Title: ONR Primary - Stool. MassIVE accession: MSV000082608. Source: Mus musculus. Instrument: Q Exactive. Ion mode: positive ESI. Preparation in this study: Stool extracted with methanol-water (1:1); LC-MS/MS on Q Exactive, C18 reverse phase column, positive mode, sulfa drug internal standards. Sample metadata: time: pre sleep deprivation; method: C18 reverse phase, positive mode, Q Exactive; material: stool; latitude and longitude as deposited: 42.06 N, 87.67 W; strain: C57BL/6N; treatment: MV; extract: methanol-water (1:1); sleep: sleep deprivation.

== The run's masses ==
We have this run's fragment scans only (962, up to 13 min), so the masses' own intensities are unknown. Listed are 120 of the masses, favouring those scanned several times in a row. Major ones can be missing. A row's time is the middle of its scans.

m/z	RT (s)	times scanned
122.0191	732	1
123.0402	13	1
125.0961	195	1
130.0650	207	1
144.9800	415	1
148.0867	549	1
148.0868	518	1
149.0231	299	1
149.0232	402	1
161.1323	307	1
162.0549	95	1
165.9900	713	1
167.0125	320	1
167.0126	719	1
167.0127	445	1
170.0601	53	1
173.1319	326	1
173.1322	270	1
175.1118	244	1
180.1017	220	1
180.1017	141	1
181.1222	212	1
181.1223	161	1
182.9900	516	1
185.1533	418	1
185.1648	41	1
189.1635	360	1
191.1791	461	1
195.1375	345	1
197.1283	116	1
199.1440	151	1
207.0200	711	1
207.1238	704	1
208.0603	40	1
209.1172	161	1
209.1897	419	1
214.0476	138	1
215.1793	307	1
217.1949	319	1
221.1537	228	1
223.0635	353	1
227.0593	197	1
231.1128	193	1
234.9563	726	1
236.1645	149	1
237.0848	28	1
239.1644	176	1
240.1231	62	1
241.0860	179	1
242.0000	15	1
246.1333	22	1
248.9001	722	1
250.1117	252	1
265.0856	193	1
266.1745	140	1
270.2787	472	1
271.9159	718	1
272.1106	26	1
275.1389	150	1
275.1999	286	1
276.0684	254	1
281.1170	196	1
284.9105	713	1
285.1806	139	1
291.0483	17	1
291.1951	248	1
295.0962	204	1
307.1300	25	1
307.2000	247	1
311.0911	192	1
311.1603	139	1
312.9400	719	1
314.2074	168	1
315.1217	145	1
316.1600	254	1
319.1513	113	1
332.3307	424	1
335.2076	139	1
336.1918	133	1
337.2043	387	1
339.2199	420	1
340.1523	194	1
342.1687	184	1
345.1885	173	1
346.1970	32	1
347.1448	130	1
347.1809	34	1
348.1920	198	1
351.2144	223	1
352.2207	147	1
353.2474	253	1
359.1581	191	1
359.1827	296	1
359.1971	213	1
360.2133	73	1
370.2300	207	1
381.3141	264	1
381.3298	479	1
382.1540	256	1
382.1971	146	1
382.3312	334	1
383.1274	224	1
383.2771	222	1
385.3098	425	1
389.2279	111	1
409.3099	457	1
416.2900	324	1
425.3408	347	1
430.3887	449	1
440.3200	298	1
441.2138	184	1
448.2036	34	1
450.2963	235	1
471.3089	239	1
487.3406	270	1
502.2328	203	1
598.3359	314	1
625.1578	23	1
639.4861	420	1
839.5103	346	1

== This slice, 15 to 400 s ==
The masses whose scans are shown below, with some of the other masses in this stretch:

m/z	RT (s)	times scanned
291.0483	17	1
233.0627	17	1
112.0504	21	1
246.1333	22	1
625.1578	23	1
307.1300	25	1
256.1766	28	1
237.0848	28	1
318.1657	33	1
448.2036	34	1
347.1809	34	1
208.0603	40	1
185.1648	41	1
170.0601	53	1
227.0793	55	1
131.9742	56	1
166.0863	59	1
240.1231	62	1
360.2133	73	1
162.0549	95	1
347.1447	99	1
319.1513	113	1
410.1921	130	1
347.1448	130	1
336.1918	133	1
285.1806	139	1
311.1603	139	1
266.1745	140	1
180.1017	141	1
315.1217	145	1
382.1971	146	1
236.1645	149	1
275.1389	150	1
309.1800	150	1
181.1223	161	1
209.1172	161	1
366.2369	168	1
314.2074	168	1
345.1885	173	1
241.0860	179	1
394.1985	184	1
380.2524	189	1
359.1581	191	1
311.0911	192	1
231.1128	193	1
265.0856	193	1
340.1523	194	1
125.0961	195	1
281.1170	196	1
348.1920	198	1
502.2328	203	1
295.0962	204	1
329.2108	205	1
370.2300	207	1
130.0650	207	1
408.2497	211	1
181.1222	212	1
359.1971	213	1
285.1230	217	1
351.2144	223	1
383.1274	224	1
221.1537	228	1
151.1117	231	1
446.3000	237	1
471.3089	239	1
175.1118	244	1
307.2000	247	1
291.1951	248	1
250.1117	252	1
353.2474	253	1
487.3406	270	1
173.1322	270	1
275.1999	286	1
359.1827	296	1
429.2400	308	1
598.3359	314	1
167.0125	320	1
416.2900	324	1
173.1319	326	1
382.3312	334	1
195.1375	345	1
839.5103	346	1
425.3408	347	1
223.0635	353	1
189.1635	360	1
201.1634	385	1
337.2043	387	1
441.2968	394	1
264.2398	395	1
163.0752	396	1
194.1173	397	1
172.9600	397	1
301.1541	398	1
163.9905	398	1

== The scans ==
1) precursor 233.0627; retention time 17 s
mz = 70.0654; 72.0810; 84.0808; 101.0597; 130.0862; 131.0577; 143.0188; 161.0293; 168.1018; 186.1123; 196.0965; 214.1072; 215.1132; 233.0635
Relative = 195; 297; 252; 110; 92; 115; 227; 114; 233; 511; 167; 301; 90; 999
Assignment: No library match. Formula: undetermined. Small ions: 101.0597 C5H9O2+.

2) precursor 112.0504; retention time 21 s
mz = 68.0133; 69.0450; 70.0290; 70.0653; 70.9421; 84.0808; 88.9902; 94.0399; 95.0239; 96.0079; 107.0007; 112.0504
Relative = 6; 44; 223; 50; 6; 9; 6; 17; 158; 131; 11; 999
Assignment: [M+H]+ of C4H5N3O, probably Cytosine, N=c1ccnc(O)[nH]1. Estimated probability 0.73. Class: Diazines.
Ranked candidates for C4H5N3O [M+H]+: Cytosine, N=c1ccnc(O)[nH]1 0.73; Isocytosine, Nc1nc(=O)cc[nH]1 0.04; none of these 0.23
Fragment ions: 112.0504 C4H6N3O+ (precursor); 95.0239 C4H3N2O+ (NH3 lost); 94.0399 C4H4N3+ (H2O lost); 70.0290 C3H4NO+ (CH2N2 lost); 69.0450 C3H5N2+ (HNCO lost)

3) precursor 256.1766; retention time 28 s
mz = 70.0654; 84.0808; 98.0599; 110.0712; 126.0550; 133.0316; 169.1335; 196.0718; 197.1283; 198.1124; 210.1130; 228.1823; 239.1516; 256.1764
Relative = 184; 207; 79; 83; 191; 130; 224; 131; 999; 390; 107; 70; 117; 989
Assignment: Ion C11H22N5O2+, likely [M+H]+ of C11H21N5O2; structure open. A better scan would help confirm this. Estimated probability 0.83.
Ranked candidates for C11H21N5O2 [M+H]+: CC(C)C1NC(=O)C(CCCNC(=N)N)NC1=O (in silico) 0.15; none of these 0.85
Fragment ions: 256.1764 C11H22N5O2+ (precursor); 228.1823 C10H22N5O+ (CO lost); 197.1283 C10H17N2O2+ (CH5N3 lost); 169.1335 C9H17N2O+ (C2H5N3O lost); 126.0550 C6H8NO2+; 110.0712 C5H8N3+; 98.0599 C5H8NO+; 84.0808 C5H10N+; 70.0654 C4H8N+

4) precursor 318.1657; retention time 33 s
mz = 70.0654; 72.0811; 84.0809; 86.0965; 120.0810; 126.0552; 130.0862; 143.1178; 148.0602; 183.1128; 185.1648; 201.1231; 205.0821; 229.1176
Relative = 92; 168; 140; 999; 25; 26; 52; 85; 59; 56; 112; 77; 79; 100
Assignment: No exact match. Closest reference: Leu-Glu, CC(C)CC(N)C(=O)NC(CCC(=O)O)C(=O)O ([M+H]+ 261.1445), shifted by +57.0215 (+C2H3NO). Likely C13H23N3O6, observed as [M+H]+. The link is tentative.
Fragment ions: 205.0821 C7H13N2O5+; 148.0602 C5H10NO4+; 143.1178 C7H15N2O+; 130.0862 C6H12NO2+; 86.0965 C5H12N+; 84.0809 C5H10N+; 72.0811 C4H10N+; 70.0654 C4H8N+

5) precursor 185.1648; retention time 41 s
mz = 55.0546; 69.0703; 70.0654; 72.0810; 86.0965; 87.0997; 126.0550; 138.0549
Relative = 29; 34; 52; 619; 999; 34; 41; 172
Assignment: Ion formula C10H21N2O+; adduct and structure open. Estimated probability 1.00.
Fragment ions: 86.0965 C5H12N+ (C5H9NO lost); 72.0810 C4H10N+; 70.0654 C4H8N+

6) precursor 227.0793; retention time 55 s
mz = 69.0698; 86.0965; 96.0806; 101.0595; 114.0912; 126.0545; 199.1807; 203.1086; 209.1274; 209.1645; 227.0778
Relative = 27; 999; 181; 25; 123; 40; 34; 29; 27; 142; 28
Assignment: Ion formula C11H12N2NaO2+; adduct and structure open. A better scan would help confirm this.

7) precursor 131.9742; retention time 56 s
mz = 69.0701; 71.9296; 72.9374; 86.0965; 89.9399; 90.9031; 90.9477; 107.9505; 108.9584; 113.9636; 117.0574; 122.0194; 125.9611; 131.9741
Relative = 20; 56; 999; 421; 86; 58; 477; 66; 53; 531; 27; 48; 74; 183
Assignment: Reads as inorganic or metal-containing ion. Estimated probability 0.80.

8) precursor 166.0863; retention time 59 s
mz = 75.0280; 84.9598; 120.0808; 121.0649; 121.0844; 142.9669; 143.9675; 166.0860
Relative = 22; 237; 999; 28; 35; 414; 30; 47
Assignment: Ion C9H12NO2+, likely [M+H]+ of C9H11NO2; structure open. A better scan would help confirm this. Estimated probability 0.91.
Ranked candidates for C9H11NO2 [M+H]+: Atrolactamide, CC(O)(C(N)=O)c1ccccc1 0.10; none of these 0.90
Fragment ions: 166.0860 C9H12NO2+ (precursor); 120.0808 C8H10N+ (CH2O2 lost)

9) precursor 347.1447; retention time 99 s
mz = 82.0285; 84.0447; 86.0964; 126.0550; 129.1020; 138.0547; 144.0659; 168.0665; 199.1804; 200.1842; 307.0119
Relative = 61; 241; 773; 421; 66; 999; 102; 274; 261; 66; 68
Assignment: Ion formula C14H23N2O8+; adduct and structure open. Estimated probability 0.97.
Ranked candidates for C14H24N2O9 [M+H-H2O]+: (NAM)-A, CC(=O)NC1C(O)OC(CO)C(O)C1OC(C)C(=O)NC(C)C(=O)O 0.20; none of these 0.80
Fragment ions: 144.0659 C6H10NO3+; 138.0547 C7H8NO2+; 129.1020 C6H13N2O+; 126.0550 C6H8NO2+; 86.0964 C5H12N+; 84.0447 C4H6NO+; 82.0285 C4H4NO+

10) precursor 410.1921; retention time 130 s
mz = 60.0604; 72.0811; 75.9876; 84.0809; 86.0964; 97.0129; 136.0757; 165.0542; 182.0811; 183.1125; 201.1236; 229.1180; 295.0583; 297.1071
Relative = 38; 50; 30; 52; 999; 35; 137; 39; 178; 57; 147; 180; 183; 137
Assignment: Ion C19H28N3O7+, likely [M+H]+ of C19H27N3O7; structure open. Estimated probability 0.99.
Ranked candidates for C19H27N3O7 [M+H]+: Leu-Asp-Tyr, CC(C)CC(N)C(=O)NC(CC(=O)O)C(=O)NC(Cc1ccc(O)cc1)C(=O)O 0.17; Ile-Asp-Tyr, CCC(C)C(N)C(=O)NC(CC(=O)O)C(=O)NC(Cc1ccc(O)cc1)C(=O)O 0.10; none of these 0.73
Fragment ions: 297.1071 C13H17N2O6+; 229.1180 C10H17N2O4+; 201.1236 C9H17N2O3+; 183.1125 C9H15N2O2+; 182.0811 C9H12NO3+; 136.0757 C8H10NO+; 86.0964 C5H12N+; 84.0809 C5H10N+; 72.0811 C4H10N+

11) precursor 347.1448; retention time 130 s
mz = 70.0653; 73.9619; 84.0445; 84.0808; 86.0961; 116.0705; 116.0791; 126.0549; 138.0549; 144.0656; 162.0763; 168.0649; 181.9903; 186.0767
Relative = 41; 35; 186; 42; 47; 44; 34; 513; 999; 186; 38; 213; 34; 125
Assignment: Likely (NAM)-A, CC(=O)NC1C(O)OC(CO)C(O)C1OC(C)C(=O)NC(C)C(=O)O or a close isomer (C14H24N2O9, [M+H-H2O]+). Estimated probability 0.77.
Ranked candidates for C14H24N2O9 [M+H-H2O]+: (NAM)-A, CC(=O)NC1C(O)OC(CO)C(O)C1OC(C)C(=O)NC(C)C(=O)O 0.33; none of these 0.67
Fragment ions: 186.0767 C8H12NO4+; 168.0649 C8H10NO3+; 144.0656 C6H10NO3+; 138.0549 C7H8NO2+; 126.0549 C6H8NO2+; 116.0705 C5H10NO2+; 86.0961 C5H12N+; 84.0808 C5H10N+; 84.0445 C4H6NO+; 70.0653 C4H8N+

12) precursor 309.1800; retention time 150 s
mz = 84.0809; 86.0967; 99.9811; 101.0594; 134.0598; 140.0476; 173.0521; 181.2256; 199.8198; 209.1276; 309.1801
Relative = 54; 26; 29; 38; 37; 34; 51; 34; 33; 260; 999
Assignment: Ion formula C16H25N2O4+; adduct and structure open. Estimated probability 0.97.
Fragment ions: 309.1801 C16H25N2O4+ (precursor); 209.1276 C11H17N2O2+; 140.0476 C7H8O3+•; 134.0598 C8H8NO+; 101.0594 C5H9O2+; 86.0967 C5H12N+; 84.0809 C5H10N+

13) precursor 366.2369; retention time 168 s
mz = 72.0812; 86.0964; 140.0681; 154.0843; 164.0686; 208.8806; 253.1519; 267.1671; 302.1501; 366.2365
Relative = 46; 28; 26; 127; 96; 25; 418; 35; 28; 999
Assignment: Ion C17H33N3NaO4+, likely [M+Na]+ of C17H33N3O4; structure open. Estimated probability 0.92.
Fragment ions: 366.2365 C17H33N3NaO4+ (precursor); 267.1671 C12H24N2NaO3+ (C5H9NO lost); 253.1519 C11H22N2NaO3+; 164.0686 C7H11NNaO2+; 154.0843 C6H13NNaO2+; 140.0681 C5H11NNaO2+; 86.0964 C5H12N+; 72.0812 C4H10N+

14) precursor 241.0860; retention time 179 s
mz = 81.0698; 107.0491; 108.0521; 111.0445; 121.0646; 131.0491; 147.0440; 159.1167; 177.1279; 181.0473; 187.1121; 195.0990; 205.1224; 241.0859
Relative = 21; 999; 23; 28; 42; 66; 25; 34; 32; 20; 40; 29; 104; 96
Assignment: Ion formula C15H13O3+; adduct and structure open. Estimated probability 0.99.
Fragment ions: 241.0859 C15H13O3+ (precursor); 131.0491 C9H7O+; 121.0646 C8H9O+; 107.0491 C7H7O+

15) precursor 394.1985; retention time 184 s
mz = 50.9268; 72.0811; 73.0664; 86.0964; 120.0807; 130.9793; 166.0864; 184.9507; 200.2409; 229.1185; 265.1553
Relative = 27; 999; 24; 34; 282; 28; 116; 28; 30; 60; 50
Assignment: Ion C19H28N3O6+, likely [M+H]+ of C19H27N3O6; structure open. Estimated probability 0.97.
Ranked candidates for C19H27N3O6 [M+H]+: CC(=O)NC(CO)C(=O)NC(C(=O)NC(Cc1ccccc1)C(=O)O)C(C)C (in silico) 0.13; Val-Glu-Phe, CC(C)C(N)C(=O)NC(CCC(=O)O)C(=O)NC(Cc1ccccc1)C(=O)O 0.03; none of these 0.84
Fragment ions: 265.1553 C14H21N2O3+; 229.1185 C10H17N2O4+; 166.0864 C9H12NO2+; 120.0807 C8H10N+; 72.0811 C4H10N+

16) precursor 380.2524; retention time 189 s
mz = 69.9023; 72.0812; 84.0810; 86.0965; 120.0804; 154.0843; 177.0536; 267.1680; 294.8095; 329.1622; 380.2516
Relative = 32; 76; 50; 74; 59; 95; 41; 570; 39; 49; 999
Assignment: Ion C18H35N3NaO4+, likely [M+Na]+ of C18H35N3O4; structure open. Estimated probability 0.95.
Ranked candidates for C18H35N3O4 [M+Na]+: Leu-Ile-Ile, CCC(C)C(NC(=O)C(NC(=O)C(N)CC(C)C)C(C)CC)C(=O)O 0.04; Leu-Leu-Ile, CCC(C)C(NC(=O)C(CC(C)C)NC(=O)C(N)CC(C)C)C(=O)O 0.04; Leu-leu-leu, CC(C)CC(N)C(=O)NC(CC(C)C)C(=O)NC(CC(C)C)C(=O)O 0.04; Ile-Leu-Ile, CCC(C)C(N)C(=O)NC(CC(C)C)C(=O)NC(C(=O)O)C(C)CC 0.03; none of these 0.85
Fragment ions: 380.2516 C18H35N3NaO4+ (precursor); 267.1680 C12H24N2NaO3+; 177.0536 C10H9O3+; 154.0843 C6H13NNaO2+; 120.0804 C8H10N+; 86.0965 C5H12N+; 84.0810 C5H10N+; 72.0812 C4H10N+

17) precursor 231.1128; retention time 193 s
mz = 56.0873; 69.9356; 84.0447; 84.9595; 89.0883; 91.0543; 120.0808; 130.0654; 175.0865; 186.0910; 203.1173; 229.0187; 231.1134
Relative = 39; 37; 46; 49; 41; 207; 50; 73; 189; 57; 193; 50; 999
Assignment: Ion formula C13H15N2O2+; adduct and structure open. Estimated probability 0.99.
Ranked candidates for C13H14N2O2 [M+H]+: O=C1NC2CCC(=O)N2C1Cc1ccccc1 0.22; 6-benzyl-4,7-diazaspiro[2.5]octane-5,8-dione, O=C1NC2(CC2)C(=O)NC1Cc1ccccc1 0.08; 3-benzyl-6-ethylidenepiperazine-2,5-dione, CC=C1NC(=O)C(Cc2ccccc2)NC1=O (in silico) 0.05; none of these 0.65
Fragment ions: 231.1134 C13H15N2O2+ (precursor); 203.1173 C12H15N2O+ (CO lost); 186.0910 C12H12NO+ (CH3NO lost); 175.0865 C10H11N2O+ (C3H4O lost); 130.0654 C9H8N+; 120.0808 C8H10N+; 91.0543 C7H7+; 84.0447 C4H6NO+

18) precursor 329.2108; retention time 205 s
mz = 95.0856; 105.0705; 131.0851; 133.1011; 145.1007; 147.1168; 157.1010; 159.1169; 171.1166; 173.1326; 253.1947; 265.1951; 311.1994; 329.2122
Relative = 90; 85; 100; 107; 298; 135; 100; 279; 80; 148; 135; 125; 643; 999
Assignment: Ion formula C21H29O3+; adduct and structure open. Estimated probability 0.99.
Fragment ions: 329.2122 C21H29O3+ (precursor); 311.1994 C21H27O2+ (H2O lost); 265.1951 C20H25+ (CH2O2 + H2O lost); 253.1947 C19H25+ (C2H4O3 lost); 173.1326 C13H17+; 171.1166 C13H15+; 159.1169 C12H15+; 157.1010 C12H13+; 147.1168 C11H15+; 145.1007 C11H13+; 133.1011 C10H13+; 131.0851 C10H11+; 105.0705 C8H9+; 95.0856 C7H11+

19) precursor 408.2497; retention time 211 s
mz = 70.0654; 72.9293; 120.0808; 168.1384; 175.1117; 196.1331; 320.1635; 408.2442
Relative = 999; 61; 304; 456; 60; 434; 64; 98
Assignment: Ion C21H34N3O5+, likely [M+H]+ of C21H33N3O5; structure open. Estimated probability 0.96.
Ranked candidates for C21H33N3O5 [M+H]+: CC(C)CCC(=O)N1CCCC1C(=O)N1CCCC1C(=O)N1CCCC1C(=O)O (in silico) 0.20; none of these 0.80
Fragment ions: 408.2442 C21H34N3O5+ (precursor); 196.1331 C11H18NO2+; 175.1117 C12H15O+; 168.1384 C10H18NO+; 120.0808 C8H10N+; 70.0654 C4H8N+

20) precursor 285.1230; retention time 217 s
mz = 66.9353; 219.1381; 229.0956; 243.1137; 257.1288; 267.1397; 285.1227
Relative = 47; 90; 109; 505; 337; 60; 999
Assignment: Ion formula C16H17N2O3+; adduct and structure open. Estimated probability 0.99.
Fragment ions: 285.1227 C16H17N2O3+ (precursor); 257.1288 C15H17N2O2+ (CO lost); 243.1137 C14H15N2O2+ (C2H2O lost)

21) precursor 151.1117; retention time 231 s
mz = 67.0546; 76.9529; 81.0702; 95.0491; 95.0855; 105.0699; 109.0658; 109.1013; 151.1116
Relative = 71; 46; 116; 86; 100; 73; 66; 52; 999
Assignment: Ion formula C10H15O+; adduct and structure open. Estimated probability 1.00.
Ranked candidates for C10H14O [M+H]+: Carvone, C=C(C)C1CC=C(C)C(=O)C1 0.23; none of these 0.77
Fragment ions: 151.1116 C10H15O+ (precursor); 109.1013 C8H13+ (C2H2O lost); 105.0699 C8H9+ (C2H6O lost); 95.0855 C7H11+ (C3H4O lost); 95.0491 C6H7O+ (C4H8 lost); 81.0702 C6H9+ (C4H6O lost); 67.0546 C5H7+ (C5H8O lost)

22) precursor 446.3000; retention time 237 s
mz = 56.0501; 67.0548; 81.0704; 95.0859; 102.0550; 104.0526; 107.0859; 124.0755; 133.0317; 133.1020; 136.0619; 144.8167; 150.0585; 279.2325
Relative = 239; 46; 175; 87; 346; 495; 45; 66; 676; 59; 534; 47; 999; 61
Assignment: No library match. Formula: undetermined. Small ions: 124.0755 C7H10NO+, 102.0550 C4H8NO2+, 95.0859 C7H11+, 81.0704 C6H9+, 56.0501 C3H6N+.

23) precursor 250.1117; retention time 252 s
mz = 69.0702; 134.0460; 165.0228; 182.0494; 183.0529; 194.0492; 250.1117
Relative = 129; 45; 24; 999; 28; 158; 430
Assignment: Ion formula C11H16N5S+; adduct and structure open. Estimated probability 1.00.
Fragment ions: 250.1117 C11H16N5S+ (precursor); 194.0492 C7H8N5S+ (C4H8 lost); 182.0494 C6H8N5S+ (C5H8 lost); 134.0460 C5H4N5+; 69.0702 C5H9+

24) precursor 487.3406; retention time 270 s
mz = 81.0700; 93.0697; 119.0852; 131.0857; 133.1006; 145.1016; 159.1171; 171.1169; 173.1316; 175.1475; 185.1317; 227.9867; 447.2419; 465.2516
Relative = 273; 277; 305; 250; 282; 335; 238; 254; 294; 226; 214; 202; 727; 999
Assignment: Tentative composition C30H47O5+. Estimated probability 0.74.
Fragment ions: 185.1317 C14H17+; 175.1475 C13H19+; 173.1316 C13H17+; 171.1169 C13H15+; 159.1171 C12H15+; 145.1016 C11H13+; 133.1006 C10H13+; 131.0857 C10H11+; 119.0852 C9H11+; 93.0697 C7H9+; 81.0700 C6H9+

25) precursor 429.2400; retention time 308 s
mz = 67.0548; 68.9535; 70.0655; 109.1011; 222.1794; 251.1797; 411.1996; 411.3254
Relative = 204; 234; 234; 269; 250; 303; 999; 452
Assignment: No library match. Formula: undetermined. Small ions: 109.1011 C8H13+, 70.0655 C4H8N+, 67.0548 C5H7+. Possible markers: 70.0655 (proline immonium).

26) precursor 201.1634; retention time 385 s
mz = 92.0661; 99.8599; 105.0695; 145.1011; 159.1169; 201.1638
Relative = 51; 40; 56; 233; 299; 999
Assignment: Ion formula C15H21+; adduct and structure open. Estimated probability 1.00.
Fragment ions: 201.1638 C15H21+ (precursor); 159.1169 C12H15+ (C3H6 lost); 145.1011 C11H13+ (C4H8 lost); 105.0695 C8H9+ (C7H12 lost)

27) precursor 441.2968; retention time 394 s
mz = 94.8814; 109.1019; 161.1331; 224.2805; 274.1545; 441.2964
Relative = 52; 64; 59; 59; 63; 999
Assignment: Tentatively Maxacalcitol, C=C1C(=CC=C2CCCC3(C)C2CCC3C(C)OCCC(C)(C)O)CC(O)CC1O or a related isomer (C26H42O4, [M+Na]+). Estimated probability 0.62.
Ranked candidates for C26H42O4 [M+Na]+: Maxacalcitol, C=C1C(=CC=C2CCCC3(C)C2CCC3C(C)OCCC(C)(C)O)CC(O)CC1O 0.48; C=C1C(=CC=C2CCCC3(C)C2CCC3C(C)COCC(C)(C)O)CC(O)CC1O 0.08; none of these 0.44
Fragment ions: 441.2964 C26H42NaO4+ (precursor); 274.1545 C15H23NaO3+•; 161.1331 C12H17+; 109.1019 C8H13+

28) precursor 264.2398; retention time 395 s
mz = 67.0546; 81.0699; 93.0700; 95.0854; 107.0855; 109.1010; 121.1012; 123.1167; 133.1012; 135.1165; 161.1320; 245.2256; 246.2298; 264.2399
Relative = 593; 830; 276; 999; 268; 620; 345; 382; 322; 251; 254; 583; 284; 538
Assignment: Ion C18H31O+, likely [M+H-H2O]+ of C18H32O2; structure open. What was isolated is the M+1 isotope of that ion. Estimated probability 0.87.

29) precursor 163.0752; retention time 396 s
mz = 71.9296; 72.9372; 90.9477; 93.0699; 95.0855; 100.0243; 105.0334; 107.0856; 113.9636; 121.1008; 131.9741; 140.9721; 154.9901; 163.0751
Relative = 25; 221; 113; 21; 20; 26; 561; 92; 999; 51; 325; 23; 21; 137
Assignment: Ion formula C10H11O2+; adduct and structure open. Some main peaks are unassigned, so the spectrum may be mixed.

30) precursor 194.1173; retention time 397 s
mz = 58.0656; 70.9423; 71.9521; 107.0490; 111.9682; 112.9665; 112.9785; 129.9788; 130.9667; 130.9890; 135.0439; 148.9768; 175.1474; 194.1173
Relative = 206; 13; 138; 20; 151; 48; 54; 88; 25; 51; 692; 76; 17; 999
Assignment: Tentatively (4-carboxyphenyl)methyl-trimethylazanium, C[N+](C)(C)Cc1ccc(C(=O)O)cc1 (C11H16NO2, [M]+). Estimated probability 0.52.
Ranked candidates for C11H16NO2 [M]+: (4-carboxyphenyl)methyl-trimethylazanium, C[N+](C)(C)Cc1ccc(C(=O)O)cc1 0.52; none of these 0.48
Fragment ions: 194.1173 C11H16NO2+ (precursor); 135.0439 C8H7O2+ (C3H9N lost); 58.0656 C3H8N+

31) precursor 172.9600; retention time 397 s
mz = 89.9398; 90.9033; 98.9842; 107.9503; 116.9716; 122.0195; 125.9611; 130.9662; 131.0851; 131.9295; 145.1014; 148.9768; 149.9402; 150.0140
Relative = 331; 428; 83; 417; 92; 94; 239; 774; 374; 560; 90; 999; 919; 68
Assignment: Reads as inorganic or metal-containing ion. Estimated probability 0.80.

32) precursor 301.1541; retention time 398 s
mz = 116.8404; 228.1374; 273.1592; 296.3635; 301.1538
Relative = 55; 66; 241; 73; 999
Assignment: Ion C17H21N2O3+, likely [M+H]+ of C17H20N2O3; structure open. Estimated probability 0.79.
Ranked candidates for C17H20N2O3 [M+H]+: O=CC1CCN(c2ccc(C3CCC(=O)NC3=O)cc2)CC1 0.06; CCC1(C)C=CC2=C(C=C1)C(=O)N(C1CCC(=O)NC1=O)C2 0.04; none of these 0.90
Fragment ions: 301.1538 C17H21N2O3+ (precursor); 273.1592 C16H21N2O2+ (CO lost); 228.1374 C15H18NO+ (C2H3NO2 lost)

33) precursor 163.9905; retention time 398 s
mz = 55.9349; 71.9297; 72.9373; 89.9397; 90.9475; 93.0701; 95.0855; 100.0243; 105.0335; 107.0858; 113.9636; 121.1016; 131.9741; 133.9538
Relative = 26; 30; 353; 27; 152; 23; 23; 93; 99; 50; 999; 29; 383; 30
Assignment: Reads as inorganic or metal-containing ion. Estimated probability 0.80.

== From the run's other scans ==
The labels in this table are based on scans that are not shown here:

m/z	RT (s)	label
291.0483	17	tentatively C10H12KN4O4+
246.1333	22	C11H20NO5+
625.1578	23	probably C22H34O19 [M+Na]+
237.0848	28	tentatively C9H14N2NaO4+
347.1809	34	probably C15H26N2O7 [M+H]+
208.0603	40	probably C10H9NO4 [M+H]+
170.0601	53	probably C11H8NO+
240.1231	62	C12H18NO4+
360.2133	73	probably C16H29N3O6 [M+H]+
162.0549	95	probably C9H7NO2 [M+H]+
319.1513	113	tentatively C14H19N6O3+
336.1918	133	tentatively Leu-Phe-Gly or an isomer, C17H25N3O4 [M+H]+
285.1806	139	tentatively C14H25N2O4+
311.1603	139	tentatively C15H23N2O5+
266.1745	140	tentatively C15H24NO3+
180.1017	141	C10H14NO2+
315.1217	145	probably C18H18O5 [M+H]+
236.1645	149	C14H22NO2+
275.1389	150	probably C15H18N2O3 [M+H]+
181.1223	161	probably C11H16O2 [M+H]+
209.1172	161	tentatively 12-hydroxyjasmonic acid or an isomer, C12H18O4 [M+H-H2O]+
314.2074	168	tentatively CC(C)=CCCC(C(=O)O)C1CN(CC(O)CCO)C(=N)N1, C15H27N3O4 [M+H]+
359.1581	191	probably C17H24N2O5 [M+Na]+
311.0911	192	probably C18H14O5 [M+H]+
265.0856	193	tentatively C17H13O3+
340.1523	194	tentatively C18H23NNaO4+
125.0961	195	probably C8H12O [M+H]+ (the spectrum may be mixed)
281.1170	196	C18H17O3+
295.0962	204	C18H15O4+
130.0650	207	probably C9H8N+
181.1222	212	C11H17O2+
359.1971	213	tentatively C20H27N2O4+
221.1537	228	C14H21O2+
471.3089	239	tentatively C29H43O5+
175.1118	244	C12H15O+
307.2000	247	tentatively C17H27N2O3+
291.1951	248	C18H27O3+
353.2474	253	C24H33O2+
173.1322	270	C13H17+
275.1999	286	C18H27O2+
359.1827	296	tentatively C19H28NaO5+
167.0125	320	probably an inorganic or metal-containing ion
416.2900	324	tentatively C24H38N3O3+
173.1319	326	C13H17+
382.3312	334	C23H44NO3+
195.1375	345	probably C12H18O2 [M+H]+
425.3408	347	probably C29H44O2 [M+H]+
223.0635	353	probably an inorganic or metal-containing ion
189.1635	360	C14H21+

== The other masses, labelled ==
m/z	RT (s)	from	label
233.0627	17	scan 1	unknown
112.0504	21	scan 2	likely Cytosine, C4H5N3O [M+H]+
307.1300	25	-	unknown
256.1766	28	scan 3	probably C11H21N5O2 [M+H]+
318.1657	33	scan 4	probably C13H23N3O6 [M+H]+
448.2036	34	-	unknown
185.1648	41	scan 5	C10H21N2O+
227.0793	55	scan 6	probably C11H12N2NaO2+
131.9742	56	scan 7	probably an inorganic or metal-containing ion
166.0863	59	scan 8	probably C9H11NO2 [M+H]+
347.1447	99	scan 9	C14H23N2O8+
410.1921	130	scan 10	probably C19H27N3O7 [M+H]+
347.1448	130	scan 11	likely (NAM)-A or an isomer, C14H24N2O9 [M+H-H2O]+
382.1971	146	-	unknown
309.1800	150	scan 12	C16H25N2O4+
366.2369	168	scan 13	probably C17H33N3O4 [M+Na]+
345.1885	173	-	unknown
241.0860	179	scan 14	C15H13O3+
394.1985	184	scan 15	probably C19H27N3O6 [M+H]+
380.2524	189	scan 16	probably C18H35N3O4 [M+Na]+
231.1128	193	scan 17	C13H15N2O2+
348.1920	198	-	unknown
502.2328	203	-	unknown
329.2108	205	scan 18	C21H29O3+
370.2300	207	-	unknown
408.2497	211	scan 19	probably C21H33N3O5 [M+H]+
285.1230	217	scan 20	C16H17N2O3+
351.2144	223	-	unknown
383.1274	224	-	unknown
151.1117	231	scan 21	C10H15O+
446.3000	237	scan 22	unknown
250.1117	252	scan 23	C11H16N5S+
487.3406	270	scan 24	tentatively C30H47O5+
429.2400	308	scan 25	unknown
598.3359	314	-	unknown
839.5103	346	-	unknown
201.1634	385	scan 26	C15H21+
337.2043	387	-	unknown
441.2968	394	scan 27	tentatively Maxacalcitol or an isomer, C26H42O4 [M+Na]+
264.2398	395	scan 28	perhaps an isotope peak of C18H31O+
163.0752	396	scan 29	probably C10H11O2+ (the spectrum may be mixed)
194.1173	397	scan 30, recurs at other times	tentatively (4-carboxyphenyl)methyl-trimethylazanium, C11H16NO2 [M]+, usually a lab contaminant (perhaps background, or a peak's tail)
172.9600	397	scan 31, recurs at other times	probably an inorganic or metal-containing ion (perhaps background, or a peak's tail)
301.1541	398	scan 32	probably C17H20N2O3 [M+H]+
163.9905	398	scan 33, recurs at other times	probably an inorganic or metal-containing ion (perhaps background, or a peak's tail)